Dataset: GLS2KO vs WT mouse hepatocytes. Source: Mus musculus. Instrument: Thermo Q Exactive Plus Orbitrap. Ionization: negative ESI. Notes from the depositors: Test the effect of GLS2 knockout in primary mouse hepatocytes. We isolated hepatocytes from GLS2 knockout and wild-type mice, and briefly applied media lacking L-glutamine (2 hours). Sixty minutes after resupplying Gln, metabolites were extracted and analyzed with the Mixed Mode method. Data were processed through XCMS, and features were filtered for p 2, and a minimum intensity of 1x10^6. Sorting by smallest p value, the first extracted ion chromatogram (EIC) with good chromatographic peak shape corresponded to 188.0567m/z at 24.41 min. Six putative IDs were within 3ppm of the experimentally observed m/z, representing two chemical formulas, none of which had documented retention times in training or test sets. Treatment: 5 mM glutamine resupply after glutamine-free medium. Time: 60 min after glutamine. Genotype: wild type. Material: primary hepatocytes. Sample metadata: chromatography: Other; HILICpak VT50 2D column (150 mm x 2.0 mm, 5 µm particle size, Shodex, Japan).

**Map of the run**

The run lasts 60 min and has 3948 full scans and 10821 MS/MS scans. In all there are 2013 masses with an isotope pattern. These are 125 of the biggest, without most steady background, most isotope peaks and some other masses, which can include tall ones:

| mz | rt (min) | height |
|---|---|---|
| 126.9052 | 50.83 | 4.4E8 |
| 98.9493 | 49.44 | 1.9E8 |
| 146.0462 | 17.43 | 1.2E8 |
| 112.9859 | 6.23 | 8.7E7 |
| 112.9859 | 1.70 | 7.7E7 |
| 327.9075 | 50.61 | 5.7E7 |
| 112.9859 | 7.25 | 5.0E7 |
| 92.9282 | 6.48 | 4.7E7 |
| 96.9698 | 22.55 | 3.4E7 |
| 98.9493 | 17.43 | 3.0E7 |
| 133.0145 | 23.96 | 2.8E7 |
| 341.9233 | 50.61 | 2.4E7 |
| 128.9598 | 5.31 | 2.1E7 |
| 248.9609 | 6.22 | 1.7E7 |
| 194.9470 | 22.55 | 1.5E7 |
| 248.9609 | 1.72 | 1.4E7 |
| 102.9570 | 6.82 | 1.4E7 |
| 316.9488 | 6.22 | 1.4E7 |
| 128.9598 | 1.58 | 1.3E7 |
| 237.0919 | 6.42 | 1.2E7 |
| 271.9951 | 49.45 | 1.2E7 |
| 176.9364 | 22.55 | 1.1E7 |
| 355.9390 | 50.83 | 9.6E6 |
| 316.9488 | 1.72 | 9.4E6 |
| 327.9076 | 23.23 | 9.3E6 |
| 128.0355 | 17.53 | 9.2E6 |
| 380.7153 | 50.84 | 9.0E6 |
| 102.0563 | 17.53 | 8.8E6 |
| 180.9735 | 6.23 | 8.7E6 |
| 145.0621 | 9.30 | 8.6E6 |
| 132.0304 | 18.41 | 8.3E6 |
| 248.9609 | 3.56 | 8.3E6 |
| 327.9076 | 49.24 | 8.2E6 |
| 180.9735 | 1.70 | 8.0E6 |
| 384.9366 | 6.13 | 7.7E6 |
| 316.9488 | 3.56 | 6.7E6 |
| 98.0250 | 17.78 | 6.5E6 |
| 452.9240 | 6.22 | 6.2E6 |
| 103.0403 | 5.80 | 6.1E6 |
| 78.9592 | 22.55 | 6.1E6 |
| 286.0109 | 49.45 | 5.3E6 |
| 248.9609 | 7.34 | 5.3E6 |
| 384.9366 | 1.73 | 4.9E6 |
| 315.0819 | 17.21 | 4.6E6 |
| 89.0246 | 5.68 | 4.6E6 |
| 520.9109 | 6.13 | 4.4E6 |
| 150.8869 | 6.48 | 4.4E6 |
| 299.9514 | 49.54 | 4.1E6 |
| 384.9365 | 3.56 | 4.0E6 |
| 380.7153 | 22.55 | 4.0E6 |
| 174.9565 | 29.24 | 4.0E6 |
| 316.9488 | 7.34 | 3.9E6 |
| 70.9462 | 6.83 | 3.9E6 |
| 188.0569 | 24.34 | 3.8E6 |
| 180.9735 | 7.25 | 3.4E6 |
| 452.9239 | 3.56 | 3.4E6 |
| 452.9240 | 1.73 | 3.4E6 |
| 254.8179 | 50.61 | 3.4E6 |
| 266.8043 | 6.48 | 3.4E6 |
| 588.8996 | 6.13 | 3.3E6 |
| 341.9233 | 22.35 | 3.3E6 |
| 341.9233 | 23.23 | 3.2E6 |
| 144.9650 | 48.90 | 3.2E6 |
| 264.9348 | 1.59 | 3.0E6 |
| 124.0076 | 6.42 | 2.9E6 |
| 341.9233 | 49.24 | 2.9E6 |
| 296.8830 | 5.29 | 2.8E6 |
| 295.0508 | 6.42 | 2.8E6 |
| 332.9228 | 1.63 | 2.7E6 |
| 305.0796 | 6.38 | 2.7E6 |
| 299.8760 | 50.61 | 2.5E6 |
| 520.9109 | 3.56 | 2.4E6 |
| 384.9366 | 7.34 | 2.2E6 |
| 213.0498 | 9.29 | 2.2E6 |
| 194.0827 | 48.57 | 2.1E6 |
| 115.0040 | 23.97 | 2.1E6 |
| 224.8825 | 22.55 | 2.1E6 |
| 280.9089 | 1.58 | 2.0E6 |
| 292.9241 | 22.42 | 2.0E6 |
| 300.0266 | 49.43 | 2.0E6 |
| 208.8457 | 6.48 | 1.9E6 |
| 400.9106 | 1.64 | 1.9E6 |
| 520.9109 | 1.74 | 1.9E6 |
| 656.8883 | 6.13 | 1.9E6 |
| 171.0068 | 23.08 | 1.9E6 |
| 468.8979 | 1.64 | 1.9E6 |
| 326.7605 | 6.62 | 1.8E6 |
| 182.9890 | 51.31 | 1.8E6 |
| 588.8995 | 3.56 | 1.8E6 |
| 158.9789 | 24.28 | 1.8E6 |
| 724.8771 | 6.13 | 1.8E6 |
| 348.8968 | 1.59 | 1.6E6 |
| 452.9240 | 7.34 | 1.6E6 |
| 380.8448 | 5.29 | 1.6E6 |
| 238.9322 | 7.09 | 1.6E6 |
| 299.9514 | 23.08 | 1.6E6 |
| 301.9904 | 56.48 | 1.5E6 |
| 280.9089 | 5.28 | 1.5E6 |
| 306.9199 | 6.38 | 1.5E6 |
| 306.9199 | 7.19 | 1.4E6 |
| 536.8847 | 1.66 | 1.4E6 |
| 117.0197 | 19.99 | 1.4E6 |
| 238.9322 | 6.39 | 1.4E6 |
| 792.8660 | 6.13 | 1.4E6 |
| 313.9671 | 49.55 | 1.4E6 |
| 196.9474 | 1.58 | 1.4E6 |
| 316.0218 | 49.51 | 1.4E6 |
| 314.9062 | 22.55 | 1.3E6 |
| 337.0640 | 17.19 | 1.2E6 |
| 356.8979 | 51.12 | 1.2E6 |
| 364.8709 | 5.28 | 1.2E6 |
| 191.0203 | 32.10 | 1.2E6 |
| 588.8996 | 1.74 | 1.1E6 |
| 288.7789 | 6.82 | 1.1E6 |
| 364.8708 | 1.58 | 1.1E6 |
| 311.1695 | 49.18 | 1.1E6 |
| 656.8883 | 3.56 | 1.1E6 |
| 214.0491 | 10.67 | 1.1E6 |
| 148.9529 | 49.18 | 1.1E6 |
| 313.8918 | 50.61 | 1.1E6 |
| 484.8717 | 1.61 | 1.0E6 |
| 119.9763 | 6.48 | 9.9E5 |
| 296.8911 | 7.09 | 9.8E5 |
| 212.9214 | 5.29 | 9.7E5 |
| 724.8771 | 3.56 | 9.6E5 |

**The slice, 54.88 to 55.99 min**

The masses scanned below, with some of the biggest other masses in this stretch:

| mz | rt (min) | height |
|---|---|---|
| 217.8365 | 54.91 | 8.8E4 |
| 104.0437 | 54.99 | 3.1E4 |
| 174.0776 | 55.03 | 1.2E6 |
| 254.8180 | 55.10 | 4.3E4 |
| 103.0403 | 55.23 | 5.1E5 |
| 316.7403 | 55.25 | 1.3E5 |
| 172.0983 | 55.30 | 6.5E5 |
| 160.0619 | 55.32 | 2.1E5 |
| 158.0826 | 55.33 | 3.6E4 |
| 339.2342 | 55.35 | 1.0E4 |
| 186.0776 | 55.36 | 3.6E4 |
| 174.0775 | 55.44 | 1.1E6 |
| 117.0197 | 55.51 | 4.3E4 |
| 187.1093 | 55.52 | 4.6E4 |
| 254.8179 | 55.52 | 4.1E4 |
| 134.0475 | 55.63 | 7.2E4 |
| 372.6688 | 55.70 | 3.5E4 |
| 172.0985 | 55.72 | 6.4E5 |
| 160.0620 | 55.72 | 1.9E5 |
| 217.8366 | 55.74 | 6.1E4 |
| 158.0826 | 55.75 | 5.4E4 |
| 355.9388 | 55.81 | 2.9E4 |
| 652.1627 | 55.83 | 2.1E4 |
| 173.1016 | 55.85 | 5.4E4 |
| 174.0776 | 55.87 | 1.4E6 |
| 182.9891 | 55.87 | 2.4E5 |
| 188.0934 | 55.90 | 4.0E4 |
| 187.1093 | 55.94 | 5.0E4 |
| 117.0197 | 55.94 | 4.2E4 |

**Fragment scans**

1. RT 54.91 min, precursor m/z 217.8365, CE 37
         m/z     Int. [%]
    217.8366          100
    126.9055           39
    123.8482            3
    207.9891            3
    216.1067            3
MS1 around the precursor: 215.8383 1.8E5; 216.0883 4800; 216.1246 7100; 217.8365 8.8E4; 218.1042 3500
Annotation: Reads as inorganic or metal-containing ion.

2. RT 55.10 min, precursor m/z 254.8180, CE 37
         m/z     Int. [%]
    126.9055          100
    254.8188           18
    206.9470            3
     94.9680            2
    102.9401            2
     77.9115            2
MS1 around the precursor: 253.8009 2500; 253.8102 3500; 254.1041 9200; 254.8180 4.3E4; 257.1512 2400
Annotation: Reads as inorganic or metal-containing ion.

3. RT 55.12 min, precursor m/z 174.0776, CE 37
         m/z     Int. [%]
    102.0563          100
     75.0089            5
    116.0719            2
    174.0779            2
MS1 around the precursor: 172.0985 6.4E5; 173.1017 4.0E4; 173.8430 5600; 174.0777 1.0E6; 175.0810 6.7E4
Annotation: Ion C7H12NO4-, likely [M-H]- of C7H13NO4; structure open. Likely class: Carboxylic acids and derivatives.
Assigned peaks:
  75.0089: C2H3O3- (C5H9NO lost)
  102.0563: C4H8NO2- (C3H4O2 lost)
  174.0779: C7H12NO4- (precursor)

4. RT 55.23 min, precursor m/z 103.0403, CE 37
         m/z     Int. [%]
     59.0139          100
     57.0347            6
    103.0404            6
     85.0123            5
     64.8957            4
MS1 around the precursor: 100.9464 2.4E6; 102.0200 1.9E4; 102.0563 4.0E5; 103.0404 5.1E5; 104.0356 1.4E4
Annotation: The ion is C4H7O3-.
Assigned peaks:
  57.0347: C3H5O- (CH2O2 lost)
  59.0139: C2H3O2- (C2H4O lost)
  103.0404: C4H7O3- (precursor)

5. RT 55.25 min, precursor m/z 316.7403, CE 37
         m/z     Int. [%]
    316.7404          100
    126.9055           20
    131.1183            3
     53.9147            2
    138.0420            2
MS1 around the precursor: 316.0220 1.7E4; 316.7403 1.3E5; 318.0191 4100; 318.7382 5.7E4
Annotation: Reads as inorganic or metal-containing ion.

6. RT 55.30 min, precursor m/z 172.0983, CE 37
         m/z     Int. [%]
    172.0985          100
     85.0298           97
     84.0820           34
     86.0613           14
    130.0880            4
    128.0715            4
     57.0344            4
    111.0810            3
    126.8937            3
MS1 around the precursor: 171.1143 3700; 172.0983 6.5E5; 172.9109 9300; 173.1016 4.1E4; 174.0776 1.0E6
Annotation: Ion C8H14NO3-, likely [M-H]- of C8H15NO3; structure open.
Possible structures for C8H15NO3 [M-H]- (probability):
  CC(C)(C(=O)O)N1CCOCC1: 0.33
  none of these: 0.67
Assigned peaks:
  57.0344: C3H5O-
  84.0820: C5H10N- (C3H4O3 lost)
  85.0298: C4H5O2- (C4H9NO lost)
  86.0613: C4H8NO- (C4H6O2 lost)
  128.0715: C6H10NO2- (C2H4O lost)
  130.0880: C6H12NO2- (C2H2O lost)
  172.0985: C8H14NO3- (precursor)

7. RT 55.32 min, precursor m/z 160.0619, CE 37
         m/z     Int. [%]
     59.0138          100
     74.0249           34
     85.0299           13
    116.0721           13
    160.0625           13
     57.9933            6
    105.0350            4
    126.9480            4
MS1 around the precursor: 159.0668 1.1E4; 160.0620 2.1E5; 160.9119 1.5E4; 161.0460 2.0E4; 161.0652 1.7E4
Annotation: Ion C6H10NO4-, likely [M-H]- of C6H11NO4; structure open.
Possible structures for C6H11NO4 [M-H]- (probability):
  4-[acetyl(hydroxy)amino]butanoic acid, CC(=O)N(O)CCCC(=O)O: 0.26
  none of these: 0.74
Assigned peaks:
  57.9933: CNO2-
  59.0138: C2H3O2-
  74.0249: C2H4NO2- (C4H6O2 lost)
  85.0299: C4H5O2- (C2H5NO2 lost)
  116.0721: C5H10NO2- (CO2 lost)
  160.0625: C6H10NO4- (precursor)

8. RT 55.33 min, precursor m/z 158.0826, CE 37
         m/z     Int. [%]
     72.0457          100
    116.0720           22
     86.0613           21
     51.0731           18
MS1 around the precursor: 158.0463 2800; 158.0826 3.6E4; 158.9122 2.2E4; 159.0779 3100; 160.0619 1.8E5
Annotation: Ion C7H12NO3-, likely [M-H]- of C7H13NO3; structure open.
Assigned peaks:
  72.0457: C3H6NO- (C4H6O2 lost)
  86.0613: C4H8NO- (C3H4O2 lost)
  116.0720: C5H10NO2- (C2H2O lost)

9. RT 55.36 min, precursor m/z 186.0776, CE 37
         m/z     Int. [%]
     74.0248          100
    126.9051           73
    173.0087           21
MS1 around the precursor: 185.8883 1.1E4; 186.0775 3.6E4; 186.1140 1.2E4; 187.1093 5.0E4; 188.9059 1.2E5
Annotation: The ion is C8H12NO4-. Likely class: Carboxylic acids and derivatives.
Assigned peaks:
  74.0248: C2H4NO2-

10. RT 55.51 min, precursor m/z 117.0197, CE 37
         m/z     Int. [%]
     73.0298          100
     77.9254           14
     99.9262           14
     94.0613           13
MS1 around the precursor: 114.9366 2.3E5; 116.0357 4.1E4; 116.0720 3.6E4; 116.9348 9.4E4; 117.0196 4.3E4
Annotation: The ion is C4H5O4-.
Assigned peaks:
  73.0298: C3H5O2- (CO2 lost)

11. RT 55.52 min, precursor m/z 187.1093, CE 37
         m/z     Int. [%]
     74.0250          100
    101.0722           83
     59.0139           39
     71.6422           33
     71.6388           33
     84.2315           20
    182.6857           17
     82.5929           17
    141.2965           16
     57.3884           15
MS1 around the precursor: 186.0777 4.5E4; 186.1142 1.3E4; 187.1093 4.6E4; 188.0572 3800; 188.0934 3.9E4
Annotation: Ion C8H15N2O3-, likely [M-H]- of C8H16N2O3; structure open. Likely class: Carboxylic acids and derivatives.
Assigned peaks:
  59.0139: C2H3O2-
  74.0250: C2H4NO2-
  101.0722: C4H9N2O- (C4H6O2 lost)

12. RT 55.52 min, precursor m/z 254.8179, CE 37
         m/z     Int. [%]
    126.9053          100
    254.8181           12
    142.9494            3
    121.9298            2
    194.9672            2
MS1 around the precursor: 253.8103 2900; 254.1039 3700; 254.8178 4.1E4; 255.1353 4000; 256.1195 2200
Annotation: Reads as inorganic or metal-containing ion.

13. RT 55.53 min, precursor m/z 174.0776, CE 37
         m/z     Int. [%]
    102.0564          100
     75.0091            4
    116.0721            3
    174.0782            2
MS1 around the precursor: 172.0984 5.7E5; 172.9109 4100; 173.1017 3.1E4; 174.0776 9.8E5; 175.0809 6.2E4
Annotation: Ion C7H12NO4-, likely [M-H]- of C7H13NO4; structure open. Likely class: Carboxylic acids and derivatives.
Assigned peaks:
  102.0564: C4H8NO2- (C3H4O2 lost)
  174.0782: C7H12NO4- (precursor)

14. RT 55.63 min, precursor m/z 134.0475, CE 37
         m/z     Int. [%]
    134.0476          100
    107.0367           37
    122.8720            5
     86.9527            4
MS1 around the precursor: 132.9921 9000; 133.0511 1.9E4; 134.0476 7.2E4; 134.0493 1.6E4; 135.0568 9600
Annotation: Ion C5H4N5-, likely [M-H]- of C5H5N5; structure open.
Possible structures for C5H5N5 [M-H]- (probability):
  Adenine, Nc1nc[nH]c2ncnc1-2: 0.48
  1H-Pyrazolo[3,4-d]pyrimidin-4-amine, Nc1ncnc2[nH]ncc12: 0.04
  none of these: 0.48
Assigned peaks:
  107.0367: C4H3N4- (HCN lost)
  134.0476: C5H4N5- (precursor)

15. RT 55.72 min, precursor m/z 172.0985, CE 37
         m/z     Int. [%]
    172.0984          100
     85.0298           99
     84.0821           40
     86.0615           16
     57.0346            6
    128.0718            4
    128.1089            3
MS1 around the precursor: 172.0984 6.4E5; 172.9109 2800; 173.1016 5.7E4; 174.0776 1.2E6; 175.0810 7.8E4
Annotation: Ion C8H14NO3-, likely [M-H]- of C8H15NO3; structure open.
Possible structures for C8H15NO3 [M-H]- (probability):
  CC(C)(C(=O)O)N1CCOCC1: 0.33
  none of these: 0.67
Assigned peaks:
  57.0346: C3H5O-
  84.0821: C5H10N- (C3H4O3 lost)
  85.0298: C4H5O2- (C4H9NO lost)
  86.0615: C4H8NO- (C4H6O2 lost)
  172.0984: C8H14NO3- (precursor)

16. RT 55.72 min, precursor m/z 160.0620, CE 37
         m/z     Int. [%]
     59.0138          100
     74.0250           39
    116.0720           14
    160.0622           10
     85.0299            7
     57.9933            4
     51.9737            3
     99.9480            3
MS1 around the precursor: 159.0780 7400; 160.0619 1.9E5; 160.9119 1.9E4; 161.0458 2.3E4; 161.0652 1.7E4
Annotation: Ion C6H10NO4-, likely [M-H]- of C6H11NO4; structure open.
Possible structures for C6H11NO4 [M-H]- (probability):
  4-[acetyl(hydroxy)amino]butanoic acid, CC(=O)N(O)CCCC(=O)O: 0.26
  none of these: 0.74
Assigned peaks:
  57.9933: CNO2-
  59.0138: C2H3O2-
  74.0250: C2H4NO2- (C4H6O2 lost)
  85.0299: C4H5O2- (C2H5NO2 lost)
  116.0720: C5H10NO2- (CO2 lost)
  160.0622: C6H10NO4- (precursor)

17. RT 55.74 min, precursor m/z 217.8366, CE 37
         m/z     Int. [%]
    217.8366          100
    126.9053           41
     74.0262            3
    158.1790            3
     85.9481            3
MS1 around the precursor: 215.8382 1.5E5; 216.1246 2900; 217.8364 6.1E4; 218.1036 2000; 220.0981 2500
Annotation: Reads as inorganic or metal-containing ion.

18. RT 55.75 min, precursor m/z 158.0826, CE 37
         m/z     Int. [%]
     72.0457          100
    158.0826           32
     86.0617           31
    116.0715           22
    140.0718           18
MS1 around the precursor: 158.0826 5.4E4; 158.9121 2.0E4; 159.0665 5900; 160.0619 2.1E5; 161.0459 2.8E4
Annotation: Ion C7H12NO3-, likely [M-H]- of C7H13NO3; structure open.
Assigned peaks:
  72.0457: C3H6NO- (C4H6O2 lost)
  86.0617: C4H8NO- (C3H4O2 lost)
  116.0715: C5H10NO2- (C2H2O lost)
  140.0718: C7H10NO2- (H2O lost)
  158.0826: C7H12NO3- (precursor)

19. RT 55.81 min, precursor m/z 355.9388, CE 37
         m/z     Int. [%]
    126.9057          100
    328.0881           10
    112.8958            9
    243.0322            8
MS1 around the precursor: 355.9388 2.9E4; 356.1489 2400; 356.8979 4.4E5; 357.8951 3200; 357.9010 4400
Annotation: Reads as inorganic or metal-containing ion.

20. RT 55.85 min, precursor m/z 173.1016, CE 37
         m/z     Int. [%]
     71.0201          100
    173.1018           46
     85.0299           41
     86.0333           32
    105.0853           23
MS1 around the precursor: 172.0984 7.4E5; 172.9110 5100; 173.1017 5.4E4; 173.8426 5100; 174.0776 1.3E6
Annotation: Tentative composition C8H14NO3-. What was isolated is the M+1 isotope of that ion.

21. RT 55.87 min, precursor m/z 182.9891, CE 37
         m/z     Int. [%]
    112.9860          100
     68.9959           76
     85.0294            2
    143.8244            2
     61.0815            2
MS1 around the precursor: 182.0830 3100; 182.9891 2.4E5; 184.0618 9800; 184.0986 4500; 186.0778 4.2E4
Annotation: The ion is C3HF6O2-.
Assigned peaks:
  68.9959: CF3-
  112.9860: C2F3O2- (CHF3 lost)

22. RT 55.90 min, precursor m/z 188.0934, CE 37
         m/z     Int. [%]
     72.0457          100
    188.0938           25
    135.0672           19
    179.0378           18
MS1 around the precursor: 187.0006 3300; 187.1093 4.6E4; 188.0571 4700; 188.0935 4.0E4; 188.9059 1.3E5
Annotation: Ion C8H14NO4-, likely [M-H]- of C8H15NO4; structure open.
Assigned peaks:
  72.0457: C3H6NO-
  135.0672: C5H11O4- (C3H3N lost)
  188.0938: C8H14NO4- (precursor)

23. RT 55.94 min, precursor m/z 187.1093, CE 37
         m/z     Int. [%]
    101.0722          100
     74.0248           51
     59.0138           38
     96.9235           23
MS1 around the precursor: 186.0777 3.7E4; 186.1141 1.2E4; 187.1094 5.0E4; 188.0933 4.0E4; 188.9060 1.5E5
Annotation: Ion C8H15N2O3-, likely [M-H]- of C8H16N2O3; structure open. Likely class: Carboxylic acids and derivatives.
Assigned peaks:
  59.0138: C2H3O2-
  74.0248: C2H4NO2-
  101.0722: C4H9N2O- (C4H6O2 lost)

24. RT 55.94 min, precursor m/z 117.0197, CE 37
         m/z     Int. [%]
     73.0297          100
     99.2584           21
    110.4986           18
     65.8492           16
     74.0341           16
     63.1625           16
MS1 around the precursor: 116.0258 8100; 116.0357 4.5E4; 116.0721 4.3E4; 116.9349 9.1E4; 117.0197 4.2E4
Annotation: The ion is C4H5O4-. The spectrum may be mixed.
Assigned peaks:
  73.0297: C3H5O2- (CO2 lost)

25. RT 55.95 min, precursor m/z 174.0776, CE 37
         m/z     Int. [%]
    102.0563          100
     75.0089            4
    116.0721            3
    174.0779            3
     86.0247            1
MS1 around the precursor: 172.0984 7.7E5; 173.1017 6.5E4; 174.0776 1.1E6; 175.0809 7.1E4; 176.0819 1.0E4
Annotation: Ion C7H12NO4-, likely [M-H]- of C7H13NO4; structure open.
Assigned peaks:
  75.0089: C2H3O3- (C5H9NO lost)
  102.0563: C4H8NO2- (C3H4O2 lost)
  174.0779: C7H12NO4- (precursor)

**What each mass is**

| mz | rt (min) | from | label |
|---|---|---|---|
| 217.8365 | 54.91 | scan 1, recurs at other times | probably an inorganic or metal-containing ion (perhaps background, or a peak's tail) |
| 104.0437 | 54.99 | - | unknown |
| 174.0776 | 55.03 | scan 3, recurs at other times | probably C7H13NO4 [M-H]- (perhaps background, or a peak's tail) |
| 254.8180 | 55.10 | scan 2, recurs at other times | probably an inorganic or metal-containing ion (perhaps background, or a peak's tail) |
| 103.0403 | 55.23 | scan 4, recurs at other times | C4H7O3- (perhaps background, or a peak's tail) |
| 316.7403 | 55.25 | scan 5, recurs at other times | probably an inorganic or metal-containing ion (perhaps background, or a peak's tail) |
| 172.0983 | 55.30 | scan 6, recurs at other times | probably C8H15NO3 [M-H]- (perhaps background, or a peak's tail) |
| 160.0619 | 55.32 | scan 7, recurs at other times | probably C6H11NO4 [M-H]- (perhaps background, or a peak's tail) |
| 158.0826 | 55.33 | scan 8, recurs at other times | probably C7H13NO3 [M-H]- (perhaps background, or a peak's tail) |
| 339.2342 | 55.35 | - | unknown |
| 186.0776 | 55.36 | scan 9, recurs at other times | C8H12NO4- (perhaps background, or a peak's tail) |
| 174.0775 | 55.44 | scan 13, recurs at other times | probably C7H13NO4 [M-H]- (perhaps background, or a peak's tail) |
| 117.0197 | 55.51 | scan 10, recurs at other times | C4H5O4- (perhaps background, or a peak's tail) |
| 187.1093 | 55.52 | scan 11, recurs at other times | probably C8H16N2O3 [M-H]- (perhaps background, or a peak's tail) |
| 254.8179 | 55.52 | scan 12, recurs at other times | probably an inorganic or metal-containing ion (perhaps background, or a peak's tail) |
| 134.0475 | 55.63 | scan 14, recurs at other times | probably C5H5N5 [M-H]- (perhaps background, or a peak's tail) |
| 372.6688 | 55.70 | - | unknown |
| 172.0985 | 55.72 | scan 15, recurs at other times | probably C8H15NO3 [M-H]- (perhaps background, or a peak's tail) |
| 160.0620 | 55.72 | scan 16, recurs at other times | probably C6H11NO4 [M-H]- (perhaps background, or a peak's tail) |
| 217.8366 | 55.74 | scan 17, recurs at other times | probably an inorganic or metal-containing ion (perhaps background, or a peak's tail) |
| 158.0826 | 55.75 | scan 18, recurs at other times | probably C7H13NO3 [M-H]- (perhaps background, or a peak's tail) |
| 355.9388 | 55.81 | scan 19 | probably an inorganic or metal-containing ion |
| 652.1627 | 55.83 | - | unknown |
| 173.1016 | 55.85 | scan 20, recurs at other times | perhaps an isotope peak of C8H14NO3- (perhaps background, or a peak's tail) |
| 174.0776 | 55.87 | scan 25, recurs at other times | probably C7H13NO4 [M-H]- (perhaps background, or a peak's tail) |
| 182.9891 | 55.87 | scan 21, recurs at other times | C3HF6O2- (perhaps background, or a peak's tail) |
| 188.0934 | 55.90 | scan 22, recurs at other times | probably C8H15NO4 [M-H]- (perhaps background, or a peak's tail) |
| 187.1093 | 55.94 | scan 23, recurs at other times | probably C8H16N2O3 [M-H]- (perhaps background, or a peak's tail) |
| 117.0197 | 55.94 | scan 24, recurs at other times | C4H5O4- (the spectrum may be mixed) (perhaps background, or a peak's tail) |